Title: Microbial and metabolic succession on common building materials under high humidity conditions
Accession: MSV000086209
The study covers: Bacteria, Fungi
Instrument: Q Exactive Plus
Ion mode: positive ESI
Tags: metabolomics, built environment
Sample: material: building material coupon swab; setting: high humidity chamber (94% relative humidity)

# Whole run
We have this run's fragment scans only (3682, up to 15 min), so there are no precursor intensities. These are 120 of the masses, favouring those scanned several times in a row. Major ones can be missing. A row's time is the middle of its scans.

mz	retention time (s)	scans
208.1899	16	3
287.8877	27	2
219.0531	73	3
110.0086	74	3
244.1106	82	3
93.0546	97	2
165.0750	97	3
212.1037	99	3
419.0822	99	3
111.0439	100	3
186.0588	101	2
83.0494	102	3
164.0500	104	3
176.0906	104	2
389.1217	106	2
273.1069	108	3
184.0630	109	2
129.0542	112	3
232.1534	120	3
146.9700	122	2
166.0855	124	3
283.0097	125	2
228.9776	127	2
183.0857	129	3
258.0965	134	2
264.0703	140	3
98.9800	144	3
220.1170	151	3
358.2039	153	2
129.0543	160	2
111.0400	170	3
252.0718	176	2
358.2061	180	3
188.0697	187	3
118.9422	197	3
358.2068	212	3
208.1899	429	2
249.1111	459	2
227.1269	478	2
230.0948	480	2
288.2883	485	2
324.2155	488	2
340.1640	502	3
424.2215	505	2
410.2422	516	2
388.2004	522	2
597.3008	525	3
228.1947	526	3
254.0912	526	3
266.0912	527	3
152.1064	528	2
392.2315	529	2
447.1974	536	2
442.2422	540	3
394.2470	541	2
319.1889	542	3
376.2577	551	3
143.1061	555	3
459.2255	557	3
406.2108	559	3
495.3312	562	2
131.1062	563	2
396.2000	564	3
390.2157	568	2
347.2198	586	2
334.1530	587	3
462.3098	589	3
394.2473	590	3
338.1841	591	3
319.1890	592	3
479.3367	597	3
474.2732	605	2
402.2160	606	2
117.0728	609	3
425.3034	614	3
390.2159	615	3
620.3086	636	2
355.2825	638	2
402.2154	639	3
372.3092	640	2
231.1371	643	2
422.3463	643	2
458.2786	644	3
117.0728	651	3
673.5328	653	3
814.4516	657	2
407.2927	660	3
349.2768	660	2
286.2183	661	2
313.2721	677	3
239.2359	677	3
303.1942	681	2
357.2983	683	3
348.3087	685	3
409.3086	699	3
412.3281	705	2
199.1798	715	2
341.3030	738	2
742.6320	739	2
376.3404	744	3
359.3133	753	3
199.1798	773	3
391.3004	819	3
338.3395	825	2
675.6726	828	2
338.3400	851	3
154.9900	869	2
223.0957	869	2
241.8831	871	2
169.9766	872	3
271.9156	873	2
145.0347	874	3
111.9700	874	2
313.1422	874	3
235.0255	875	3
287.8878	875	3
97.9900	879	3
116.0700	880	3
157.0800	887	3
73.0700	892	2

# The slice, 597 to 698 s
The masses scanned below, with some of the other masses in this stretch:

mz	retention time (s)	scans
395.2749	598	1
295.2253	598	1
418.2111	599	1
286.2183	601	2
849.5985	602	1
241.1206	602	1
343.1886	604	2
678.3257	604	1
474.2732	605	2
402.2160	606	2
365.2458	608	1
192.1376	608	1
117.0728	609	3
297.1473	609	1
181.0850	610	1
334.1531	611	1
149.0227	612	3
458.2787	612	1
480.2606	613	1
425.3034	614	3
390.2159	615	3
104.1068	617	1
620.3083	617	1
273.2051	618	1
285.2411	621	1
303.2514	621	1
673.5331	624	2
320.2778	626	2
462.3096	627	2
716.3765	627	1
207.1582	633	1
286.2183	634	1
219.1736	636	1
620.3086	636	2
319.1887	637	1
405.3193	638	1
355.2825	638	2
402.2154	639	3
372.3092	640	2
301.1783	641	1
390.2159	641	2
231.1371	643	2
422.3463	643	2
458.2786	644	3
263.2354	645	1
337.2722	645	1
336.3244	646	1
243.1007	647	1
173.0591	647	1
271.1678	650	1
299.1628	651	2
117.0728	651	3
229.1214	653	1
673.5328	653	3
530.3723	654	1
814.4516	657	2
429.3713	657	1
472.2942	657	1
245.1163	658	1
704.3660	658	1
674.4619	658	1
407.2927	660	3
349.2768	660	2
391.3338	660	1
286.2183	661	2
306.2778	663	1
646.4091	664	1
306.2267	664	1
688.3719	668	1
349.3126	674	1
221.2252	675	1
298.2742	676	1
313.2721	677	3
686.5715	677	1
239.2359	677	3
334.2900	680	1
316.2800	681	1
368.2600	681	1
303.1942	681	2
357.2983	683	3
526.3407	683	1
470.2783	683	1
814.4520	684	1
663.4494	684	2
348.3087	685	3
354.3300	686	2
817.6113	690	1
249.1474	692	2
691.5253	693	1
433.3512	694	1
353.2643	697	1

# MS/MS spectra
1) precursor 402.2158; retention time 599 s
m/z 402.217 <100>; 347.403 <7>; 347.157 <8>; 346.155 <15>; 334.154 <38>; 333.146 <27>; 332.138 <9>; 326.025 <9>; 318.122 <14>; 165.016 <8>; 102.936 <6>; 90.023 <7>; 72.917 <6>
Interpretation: C25H28N3O2+; most likely C25H27N3O2 as [M+H]+. No structure assigned.

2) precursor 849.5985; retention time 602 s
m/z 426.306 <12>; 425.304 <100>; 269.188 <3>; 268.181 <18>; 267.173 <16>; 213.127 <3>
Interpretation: Best ion formula, uncertain: C56H81O6+. Another ion of the same compound would help confirm this.

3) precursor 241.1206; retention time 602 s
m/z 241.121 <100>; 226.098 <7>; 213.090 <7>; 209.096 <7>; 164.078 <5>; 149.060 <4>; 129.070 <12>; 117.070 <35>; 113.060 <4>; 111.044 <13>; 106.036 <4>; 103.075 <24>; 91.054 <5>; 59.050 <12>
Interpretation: Composition C16H17O2+; not identified further.

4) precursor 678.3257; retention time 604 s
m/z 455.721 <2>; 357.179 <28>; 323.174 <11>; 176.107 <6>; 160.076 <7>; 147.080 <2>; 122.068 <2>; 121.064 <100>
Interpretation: Best ion formula, uncertain: C39H44N5O6+.

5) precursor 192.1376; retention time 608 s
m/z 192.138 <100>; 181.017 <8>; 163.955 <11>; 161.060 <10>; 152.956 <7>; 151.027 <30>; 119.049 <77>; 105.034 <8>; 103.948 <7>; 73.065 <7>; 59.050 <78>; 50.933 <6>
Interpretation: Composition C12H18NO+; not identified further. Class: Benzene and substituted derivatives.

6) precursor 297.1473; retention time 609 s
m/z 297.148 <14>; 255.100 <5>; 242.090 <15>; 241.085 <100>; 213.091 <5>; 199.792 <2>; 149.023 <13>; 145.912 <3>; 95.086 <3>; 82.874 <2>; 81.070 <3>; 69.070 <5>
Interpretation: Peaks explained: 255.100 C16H15O3+, 149.023 C8H5O3+, 69.070 C5H9+. C19H21O3+; most likely C19H20O3 as [M+H]+. No structure assigned.

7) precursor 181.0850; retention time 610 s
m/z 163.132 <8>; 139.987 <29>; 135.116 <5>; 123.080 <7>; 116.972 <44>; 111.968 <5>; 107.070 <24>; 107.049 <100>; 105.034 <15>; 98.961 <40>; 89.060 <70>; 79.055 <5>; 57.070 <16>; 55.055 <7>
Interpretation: C10H13O3+; most likely C10H12O3 as [M+H]+. No structure assigned.
Chance of each structure for C10H12O3 [M+H]+:
  Ethyl (R)-(-)-mandelate, CCOC(=O)C(O)c1ccccc1, p=0.34
  2-Phenyl-1,3-dioxolane-4-methanol, OCC1COC(c2ccccc2)O1, p=0.15
  2-Phenyl-1,3-dioxan-5-ol, OC1COC(c2ccccc2)OC1, p=0.15
  other, p=0.36

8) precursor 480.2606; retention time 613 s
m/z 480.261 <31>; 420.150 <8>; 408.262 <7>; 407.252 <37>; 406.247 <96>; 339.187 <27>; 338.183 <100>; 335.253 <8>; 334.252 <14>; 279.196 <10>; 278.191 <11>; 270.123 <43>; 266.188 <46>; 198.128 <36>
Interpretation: C29H35N3NaO2+; most likely C29H35N3O2 as [M+Na]+. No structure assigned. Class: Indoles and derivatives. Another ion of the same compound would help confirm this.

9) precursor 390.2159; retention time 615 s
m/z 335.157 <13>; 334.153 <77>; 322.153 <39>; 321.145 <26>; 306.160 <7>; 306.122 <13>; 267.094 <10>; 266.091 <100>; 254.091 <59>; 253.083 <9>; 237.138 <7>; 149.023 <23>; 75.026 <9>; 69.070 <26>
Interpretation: C24H28N3O2+; most likely C24H27N3O2 as [M+H]+. No structure assigned. Class: Indoles and derivatives.
Chance of each structure for C24H27N3O2 [M+H]+:
  C=CC(C)(C)c1[nH]c2ccc(CC=C(C)C)cc2c1C=c1nc(O)c(=C)[nH]c1=O, p=0.08
  C=CC(C)(C)c1[nH]c2c(CC=C(C)C)cccc2c1C=c1nc(O)c(=C)[nH]c1=O, p=0.06
  C=CC(C)(C)c1[nH]c2cc(CC=C(C)C)ccc2c1C=c1nc(O)c(=C)nc1O, p=0.06
  other, p=0.80

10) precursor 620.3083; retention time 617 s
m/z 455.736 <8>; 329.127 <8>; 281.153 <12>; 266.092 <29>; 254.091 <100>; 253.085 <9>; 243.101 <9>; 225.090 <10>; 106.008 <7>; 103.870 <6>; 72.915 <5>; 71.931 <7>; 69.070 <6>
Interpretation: Fragment formulas: 281.153 C19H21O2+, 266.092 C15H12N3O2+, 254.091 C14H12N3O2+. [M+H]+ of C38H41N3O5; a weak lead is C=CC(C)(C)c1[nH]c2ccccc2c1C=C1NC(=O)C2(CC(C)C=CC2C=Cc2c(O)cc(CC=C(C)C)c(O)c2C=O)NC1=O or something close to it. Class: Prenol lipids.
Chance of each structure for C38H41N3O5 [M+H]+:
  C=CC(C)(C)c1[nH]c2ccccc2c1C=C1NC(=O)C2(CC(C)C=CC2C=Cc2c(O)cc(CC=C(C)C)c(O)c2C=O)NC1=O, p=0.39
  C=CC(C)(C)c1[nH]c2ccccc2c1C=C1NC(=O)C2(CC(C=Cc3c(O)cc(CC=C(C)C)c(O)c3C=O)C=CC2C)NC1=O, p=0.18
  other, p=0.43

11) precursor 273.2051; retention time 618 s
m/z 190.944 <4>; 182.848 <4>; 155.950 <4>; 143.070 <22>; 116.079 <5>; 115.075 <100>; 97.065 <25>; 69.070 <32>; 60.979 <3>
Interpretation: C15H29O4+; most likely C15H28O4 as [M+H]+. No structure assigned. Class: Fatty Acyls.

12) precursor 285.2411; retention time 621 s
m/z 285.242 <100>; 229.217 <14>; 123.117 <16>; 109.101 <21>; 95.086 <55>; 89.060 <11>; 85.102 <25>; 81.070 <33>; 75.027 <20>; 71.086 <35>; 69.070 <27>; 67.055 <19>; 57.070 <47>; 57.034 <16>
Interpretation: Composition C17H33O3+; not identified further. Class: Glycerolipids.

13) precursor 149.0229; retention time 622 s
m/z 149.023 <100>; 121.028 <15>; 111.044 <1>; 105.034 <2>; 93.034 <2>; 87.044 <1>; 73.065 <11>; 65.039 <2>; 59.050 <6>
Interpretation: Composition C8H5O3+; not identified further. Possibly formed in the source.

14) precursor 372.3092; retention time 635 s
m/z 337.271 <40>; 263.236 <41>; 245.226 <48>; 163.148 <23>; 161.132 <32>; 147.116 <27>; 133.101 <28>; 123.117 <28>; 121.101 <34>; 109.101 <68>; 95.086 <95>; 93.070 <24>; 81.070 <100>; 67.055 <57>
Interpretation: Lipid MG 18:2 (C21H38O4, [M+NH4]+), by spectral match. (monoacylglycerol)

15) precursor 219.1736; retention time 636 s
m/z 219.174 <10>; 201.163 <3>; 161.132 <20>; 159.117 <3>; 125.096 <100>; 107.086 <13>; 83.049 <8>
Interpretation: Composition C15H23O+; not identified further.

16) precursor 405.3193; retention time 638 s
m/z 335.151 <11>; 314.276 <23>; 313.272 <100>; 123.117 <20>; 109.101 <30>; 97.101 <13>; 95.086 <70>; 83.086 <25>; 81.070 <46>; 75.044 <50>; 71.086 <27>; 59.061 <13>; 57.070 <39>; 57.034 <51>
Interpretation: Assigned ions: 313.272 C19H37O3+, 95.086 C7H11+, 57.034 C3H5O+. [M+H]+ of C22H44O6; a weak lead is [3-(2,3-dihydroxypropoxy)-2-hydroxypropyl] hexadecanoate, CCCCCCCCCCCCCCCC(=O)OCC(O)COCC(O)CO or something close to it. Class: Glycerolipids.
Chance of each structure for C22H44O6 [M+H]+:
  [3-(2,3-dihydroxypropoxy)-2-hydroxypropyl] hexadecanoate, CCCCCCCCCCCCCCCC(=O)OCC(O)COCC(O)CO, p=0.34
  [2-(2,3-dihydroxypropoxy)-3-hydroxypropyl] hexadecanoate, CCCCCCCCCCCCCCCC(=O)OCC(CO)OCC(O)CO, p=0.06
  CCCCCCCCCCCCCCCC(=O)OC(CO)COCC(O)CO (in silico), p=0.03
  other, p=0.57

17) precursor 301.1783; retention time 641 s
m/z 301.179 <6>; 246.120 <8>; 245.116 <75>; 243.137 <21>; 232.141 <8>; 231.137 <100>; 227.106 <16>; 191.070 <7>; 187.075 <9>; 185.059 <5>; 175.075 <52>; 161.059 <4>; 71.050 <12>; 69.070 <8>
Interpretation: Composition C19H25O3+; not identified further.

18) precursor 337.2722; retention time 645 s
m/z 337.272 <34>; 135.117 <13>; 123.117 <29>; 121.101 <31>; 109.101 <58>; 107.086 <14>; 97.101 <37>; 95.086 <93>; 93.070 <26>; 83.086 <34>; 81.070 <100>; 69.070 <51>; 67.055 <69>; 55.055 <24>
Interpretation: Appears at about the same time as scan 14, and together they fit one molecule, C21H38O4, as [M+NH4]+ there and [M+H-H2O]+ here. The ion is then C21H37O3+.

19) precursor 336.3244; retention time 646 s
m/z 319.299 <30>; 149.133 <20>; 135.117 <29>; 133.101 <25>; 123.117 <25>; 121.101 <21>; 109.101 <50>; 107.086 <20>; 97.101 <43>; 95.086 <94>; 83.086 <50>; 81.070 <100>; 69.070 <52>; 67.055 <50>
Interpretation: Composition C22H42NO+; not identified further.

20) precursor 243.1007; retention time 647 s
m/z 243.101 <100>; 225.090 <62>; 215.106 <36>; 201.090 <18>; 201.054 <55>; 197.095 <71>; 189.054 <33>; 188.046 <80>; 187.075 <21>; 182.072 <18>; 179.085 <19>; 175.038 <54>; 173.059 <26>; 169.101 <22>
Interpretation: Peaks explained: 215.106 C14H15O2+, 201.054 C12H9O3+, 197.095 C14H13O+, 189.054 C11H9O3+. C15H15O3+; most likely C15H14O3 as [M+H]+. No structure assigned.
Chance of each structure for C15H14O3 [M+H]+:
  5-hydroxy-2-(3-methylbut-2-enyl)naphthalene-1,4-dione, CC(C)=CCC1=CC(=O)c2c(O)cccc2C1=O, p=0.13
  CC1C=CCC2C(=O)c3cccc(O)c3C(=O)C12, p=0.04
  Dunnione, (S)-, CC1OC2=C(C(=O)C(=O)c3ccccc32)C1(C)C, p=0.03
  other, p=0.80

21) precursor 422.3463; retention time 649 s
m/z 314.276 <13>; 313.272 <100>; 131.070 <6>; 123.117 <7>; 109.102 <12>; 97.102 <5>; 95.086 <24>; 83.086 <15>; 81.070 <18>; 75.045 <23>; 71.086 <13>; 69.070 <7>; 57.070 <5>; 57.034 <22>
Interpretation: Appears at about the same time as scan 16, and the two masses fit one molecule, C22H44O6, as [M+H]+ there and [M+NH4]+ here. So this ion is probably C22H48NO6+.
Chance of each structure for C22H44O6 [M+NH4]+:
  [3-(2,3-dihydroxypropoxy)-2-hydroxypropyl] hexadecanoate, CCCCCCCCCCCCCCCC(=O)OCC(O)COCC(O)CO, p=0.42
  CC(C)CCCCCCCCCCCCC(=O)OCC(O)COCC(O)CO, p=0.05
  CCCCCCCCCCCCCCCC(=O)OC(CO)COCC(O)CO (in silico), p=0.05
  [2-(2,3-dihydroxypropoxy)-3-hydroxypropyl] hexadecanoate, CCCCCCCCCCCCCCCC(=O)OCC(CO)OCC(O)CO, p=0.04
  other, p=0.44

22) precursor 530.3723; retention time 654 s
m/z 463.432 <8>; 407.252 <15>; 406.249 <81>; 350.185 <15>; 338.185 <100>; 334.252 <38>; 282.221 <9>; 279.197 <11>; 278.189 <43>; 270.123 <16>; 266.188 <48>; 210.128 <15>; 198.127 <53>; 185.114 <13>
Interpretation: C34H48N3O2+; most likely C34H47N3O2 as [M+H]+. No structure assigned. Class: Prenol lipids.

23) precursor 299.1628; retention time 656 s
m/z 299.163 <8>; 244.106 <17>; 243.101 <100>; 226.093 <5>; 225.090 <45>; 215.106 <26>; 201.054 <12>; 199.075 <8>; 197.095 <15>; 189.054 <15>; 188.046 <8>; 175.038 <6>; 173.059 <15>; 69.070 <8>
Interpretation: Assigned product ions: 243.101 C15H15O3+, 225.090 C15H13O2+, 215.106 C14H15O2+, 197.095 C14H13O+. Composition C19H23O3+; not identified further.
Chance of each structure for C19H22O3 [M+H]+:
  Auroglaucin, CC=CC=CC=Cc1c(O)cc(CC=C(C)C)c(O)c1C=O, p=0.33
  CCCC=C1OC1=Cc1ccc(CC=C(C)C)c(O)c1C=O, p=0.04
  other, p=0.63

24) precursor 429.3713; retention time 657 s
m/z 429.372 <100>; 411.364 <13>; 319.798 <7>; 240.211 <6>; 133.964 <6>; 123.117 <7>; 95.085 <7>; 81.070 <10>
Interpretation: Composition C29H49O2+; not identified further.

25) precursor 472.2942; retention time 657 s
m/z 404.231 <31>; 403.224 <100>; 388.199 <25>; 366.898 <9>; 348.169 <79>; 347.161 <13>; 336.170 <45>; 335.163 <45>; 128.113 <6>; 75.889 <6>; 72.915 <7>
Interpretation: C30H38N3O2+; most likely C30H37N3O2 as [M+H]+. No structure assigned.

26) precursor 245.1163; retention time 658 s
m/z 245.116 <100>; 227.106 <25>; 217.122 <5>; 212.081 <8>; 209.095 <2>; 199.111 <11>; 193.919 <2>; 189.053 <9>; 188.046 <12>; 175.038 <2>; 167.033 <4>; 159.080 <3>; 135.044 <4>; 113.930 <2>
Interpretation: Composition C15H17O3+; not identified further.

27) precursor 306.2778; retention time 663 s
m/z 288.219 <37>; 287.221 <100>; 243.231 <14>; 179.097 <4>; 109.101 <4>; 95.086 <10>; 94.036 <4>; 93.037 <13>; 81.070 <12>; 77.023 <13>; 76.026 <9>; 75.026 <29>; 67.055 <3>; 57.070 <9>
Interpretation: Best ion formula, uncertain: C20H36NO+.

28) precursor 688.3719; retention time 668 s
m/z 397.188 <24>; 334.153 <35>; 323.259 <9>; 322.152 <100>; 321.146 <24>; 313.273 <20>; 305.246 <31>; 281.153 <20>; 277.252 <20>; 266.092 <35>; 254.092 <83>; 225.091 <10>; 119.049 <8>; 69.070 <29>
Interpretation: Fragment formulas: 266.092 C15H12N3O2+, 254.092 C14H12N3O2+. C43H50N3O5+; most likely C43H49N3O5 as [M+H]+. No structure assigned. Class: Prenol lipids.
Chance of each structure for C43H49N3O5 [M+H]+:
  C=CC(C)(C)c1[nH]c2cc(CC=C(C)C)ccc2c1C=C1NC(=O)C2(CC(C=Cc3c(O)cc(CC=C(C)C)c(O)c3C=O)C=CC2C)NC1=O, p=0.21
  Cryptoechinuline B, C=CC(C)(C)c1[nH]c2cc(CC=C(C)C)ccc2c1C=C1NC(=O)C2(CC(C)C=CC2C=Cc2c(O)cc(CC=C(C)C)c(O)c2C=O)NC1=O, p=0.16
  other, p=0.63

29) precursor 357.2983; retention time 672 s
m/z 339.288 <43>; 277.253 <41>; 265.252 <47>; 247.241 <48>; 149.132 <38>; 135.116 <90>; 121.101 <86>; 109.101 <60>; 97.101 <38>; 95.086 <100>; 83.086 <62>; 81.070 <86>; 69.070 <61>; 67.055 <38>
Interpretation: [M+H]+ of MG 18:1, C21H40O4.

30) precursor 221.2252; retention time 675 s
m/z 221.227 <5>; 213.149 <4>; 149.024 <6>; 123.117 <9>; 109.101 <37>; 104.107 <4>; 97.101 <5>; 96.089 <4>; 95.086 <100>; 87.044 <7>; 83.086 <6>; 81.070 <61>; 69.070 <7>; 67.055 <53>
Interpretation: Fragment formulas: 109.101 C8H13+, 95.086 C7H11+, 81.070 C6H9+, 67.055 C5H7+. Composition C16H29+; not identified further.

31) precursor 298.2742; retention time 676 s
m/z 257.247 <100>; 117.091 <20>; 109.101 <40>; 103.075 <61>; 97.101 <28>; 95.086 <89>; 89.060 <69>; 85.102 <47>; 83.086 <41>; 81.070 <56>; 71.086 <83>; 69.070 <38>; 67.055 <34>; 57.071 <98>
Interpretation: Assigned product ions: 257.247 C16H33O2+, 95.086 C7H11+, 57.071 C4H9+. Composition C18H36NO2+; not identified further.

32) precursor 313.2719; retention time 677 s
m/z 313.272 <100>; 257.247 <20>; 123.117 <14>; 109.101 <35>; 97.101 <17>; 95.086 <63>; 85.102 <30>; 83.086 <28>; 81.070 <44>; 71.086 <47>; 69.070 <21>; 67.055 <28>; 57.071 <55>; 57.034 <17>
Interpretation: Fragment formulas: 95.086 C7H11+, 57.071 C4H9+. Composition C19H37O3+; not identified further. Class: Glycerolipids.

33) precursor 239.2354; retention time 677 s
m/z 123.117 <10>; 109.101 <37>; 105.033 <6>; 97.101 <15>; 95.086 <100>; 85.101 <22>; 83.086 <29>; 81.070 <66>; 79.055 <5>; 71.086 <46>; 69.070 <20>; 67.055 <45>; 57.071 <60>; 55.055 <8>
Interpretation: Assigned product ions: 109.101 C8H13+, 95.086 C7H11+, 81.070 C6H9+, 71.086 C5H11+, 67.055 C5H7+, 57.071 C4H9+. Composition C16H31O+; not identified further. Class: Fatty Acyls.

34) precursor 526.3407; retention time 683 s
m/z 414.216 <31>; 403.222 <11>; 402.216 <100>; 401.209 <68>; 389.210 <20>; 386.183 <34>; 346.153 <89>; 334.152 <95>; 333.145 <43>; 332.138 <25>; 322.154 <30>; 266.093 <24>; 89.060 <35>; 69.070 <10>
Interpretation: Peaks explained: 402.216 C25H28N3O2+, 332.138 C20H18N3O2+, 322.154 C19H20N3O2+, 266.093 C15H12N3O2+. C34H44N3O2+; most likely C34H43N3O2 as [M+H]+. No structure assigned.
Chance of each structure for C34H43N3O2 [M+H]+:
  C=CC(C)(C)c1[nH]c2c(CC=C(C)C)cc(CC=C(C)C)c(CC=C(C)C)c2c1C=c1[nH]c(=O)c(=C)[nH]c1=O (in silico), p=0.13
  other, p=0.87

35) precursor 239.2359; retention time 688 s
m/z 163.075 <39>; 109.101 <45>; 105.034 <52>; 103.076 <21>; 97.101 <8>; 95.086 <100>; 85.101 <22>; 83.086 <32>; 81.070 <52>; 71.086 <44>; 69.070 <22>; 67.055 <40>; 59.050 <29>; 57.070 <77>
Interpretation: Composition C16H31O+; not identified further. Class: Fatty Acyls.

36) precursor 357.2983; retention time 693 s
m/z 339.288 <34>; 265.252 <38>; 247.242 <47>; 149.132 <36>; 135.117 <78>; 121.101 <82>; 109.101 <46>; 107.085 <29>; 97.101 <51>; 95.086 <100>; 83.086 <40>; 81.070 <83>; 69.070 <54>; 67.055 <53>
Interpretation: Assigned product ions: 135.117 C10H15+, 121.101 C9H13+, 95.086 C7H11+, 81.070 C6H9+, 69.070 C5H9+, 67.055 C5H7+. [M+H]+ of MG 18:1, C21H40O4.

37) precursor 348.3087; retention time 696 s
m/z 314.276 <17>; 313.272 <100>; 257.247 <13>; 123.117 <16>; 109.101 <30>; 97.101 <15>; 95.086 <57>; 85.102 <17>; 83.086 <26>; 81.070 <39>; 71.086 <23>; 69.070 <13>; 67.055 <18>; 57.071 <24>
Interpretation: Tentative: MG 16:0 (C19H38O4, [M+NH4]+). Belongs to monoacylglycerol.

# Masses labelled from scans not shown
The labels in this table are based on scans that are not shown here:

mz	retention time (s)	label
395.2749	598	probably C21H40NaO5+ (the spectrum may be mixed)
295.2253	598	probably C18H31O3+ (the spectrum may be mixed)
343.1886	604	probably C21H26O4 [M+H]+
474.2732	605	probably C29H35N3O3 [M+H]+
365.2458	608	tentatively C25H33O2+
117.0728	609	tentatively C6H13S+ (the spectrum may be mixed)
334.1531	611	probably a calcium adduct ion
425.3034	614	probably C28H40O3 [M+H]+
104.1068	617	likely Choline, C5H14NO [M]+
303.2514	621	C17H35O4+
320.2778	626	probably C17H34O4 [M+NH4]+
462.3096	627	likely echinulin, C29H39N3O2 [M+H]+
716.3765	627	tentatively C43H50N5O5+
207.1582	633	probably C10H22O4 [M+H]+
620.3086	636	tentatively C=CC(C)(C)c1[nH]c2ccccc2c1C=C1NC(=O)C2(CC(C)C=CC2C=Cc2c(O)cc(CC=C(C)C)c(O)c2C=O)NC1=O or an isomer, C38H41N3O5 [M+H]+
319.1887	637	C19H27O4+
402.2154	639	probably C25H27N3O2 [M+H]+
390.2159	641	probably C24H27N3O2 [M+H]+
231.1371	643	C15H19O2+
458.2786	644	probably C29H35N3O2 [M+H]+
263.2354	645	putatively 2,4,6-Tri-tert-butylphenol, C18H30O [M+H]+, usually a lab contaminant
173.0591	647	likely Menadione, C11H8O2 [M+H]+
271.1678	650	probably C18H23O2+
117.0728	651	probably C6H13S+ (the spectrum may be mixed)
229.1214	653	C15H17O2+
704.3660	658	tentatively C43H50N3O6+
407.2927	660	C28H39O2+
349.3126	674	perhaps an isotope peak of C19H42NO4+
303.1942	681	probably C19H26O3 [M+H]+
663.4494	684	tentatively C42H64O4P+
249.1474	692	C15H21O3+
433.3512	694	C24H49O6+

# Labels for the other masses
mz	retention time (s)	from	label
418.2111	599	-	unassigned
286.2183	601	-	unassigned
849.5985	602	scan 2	tentatively C56H81O6+
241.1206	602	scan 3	C16H17O2+
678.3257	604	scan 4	tentatively C39H44N5O6+
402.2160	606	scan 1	probably C25H27N3O2 [M+H]+
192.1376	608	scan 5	C12H18NO+
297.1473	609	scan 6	probably C19H20O3 [M+H]+
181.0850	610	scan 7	probably C10H12O3 [M+H]+
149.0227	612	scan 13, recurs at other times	C8H5O3+ (perhaps background, or a peak's tail)
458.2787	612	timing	probably [M+H]+ of the molecule that gives 480.2606 (C29H35N3O2)
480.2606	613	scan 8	probably C29H35N3O2 [M+Na]+
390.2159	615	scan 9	probably C24H27N3O2 [M+H]+
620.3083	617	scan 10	tentatively C=CC(C)(C)c1[nH]c2ccccc2c1C=C1NC(=O)C2(CC(C)C=CC2C=Cc2c(O)cc(CC=C(C)C)c(O)c2C=O)NC1=O or an isomer, C38H41N3O5 [M+H]+
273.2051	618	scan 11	probably C15H28O4 [M+H]+
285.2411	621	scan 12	C17H33O3+
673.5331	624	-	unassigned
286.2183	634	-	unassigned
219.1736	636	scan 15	C15H23O+
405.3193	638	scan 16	tentatively [3-(2,3-dihydroxypropoxy)-2-hydroxypropyl] hexadecanoate or an isomer, C22H44O6 [M+H]+, usually a lab contaminant
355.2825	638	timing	probably [M+H]+ of the molecule that gives 372.3092 (putatively MG 18:2)
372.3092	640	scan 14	putatively MG 18:2, C21H38O4 [M+NH4]+
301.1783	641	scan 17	C19H25O3+
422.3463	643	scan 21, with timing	probably [M+NH4]+ of the molecule that gives 405.3193 (C22H44O6), usually a lab contaminant
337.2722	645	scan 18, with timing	probably [M+H-H2O]+ of the molecule that gives 372.3092 (putatively MG 18:2)
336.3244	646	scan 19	C22H42NO+
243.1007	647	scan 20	probably C15H14O3 [M+H]+
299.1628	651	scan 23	C19H23O3+
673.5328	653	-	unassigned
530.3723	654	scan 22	probably C34H47N3O2 [M+H]+
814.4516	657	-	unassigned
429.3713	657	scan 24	C29H49O2+
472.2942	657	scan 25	probably C30H37N3O2 [M+H]+
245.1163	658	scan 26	C15H17O3+
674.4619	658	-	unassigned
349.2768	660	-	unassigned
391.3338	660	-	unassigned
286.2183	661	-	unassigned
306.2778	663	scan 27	tentatively C20H36NO+
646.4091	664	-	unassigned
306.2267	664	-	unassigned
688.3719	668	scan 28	probably C43H49N3O5 [M+H]+
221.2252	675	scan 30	C16H29+
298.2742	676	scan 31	C18H36NO2+
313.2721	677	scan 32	C19H37O3+
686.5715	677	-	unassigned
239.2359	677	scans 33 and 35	C16H31O+
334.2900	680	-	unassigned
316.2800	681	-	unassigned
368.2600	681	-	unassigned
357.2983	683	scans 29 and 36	MG 18:1, C21H40O4 [M+H]+
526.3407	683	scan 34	probably C34H43N3O2 [M+H]+
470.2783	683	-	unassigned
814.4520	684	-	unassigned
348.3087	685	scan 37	tentatively MG 16:0 or an isomer, C19H38O4 [M+NH4]+
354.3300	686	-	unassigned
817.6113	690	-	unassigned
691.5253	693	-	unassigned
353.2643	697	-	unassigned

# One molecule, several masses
- At 613 s, 2 masses probably come from one molecule, C29H35N3O2: 480.2606 [M+Na]+ and 458.2787 [M+H]+.
- At 638 s, 2 masses probably come from one molecule, tentatively [3-(2,3-dihydroxypropoxy)-2-hydroxypropyl] hexadecanoate or an isomer (C22H44O6), usually a lab contaminant: 405.3193 [M+H]+ and 422.3463 [M+NH4]+.
- At 640 s, 3 masses probably come from one molecule, putatively MG 18:2 (C21H38O4): 372.3092 [M+NH4]+, 355.2825 [M+H]+ and 337.2722 [M+H-H2O]+.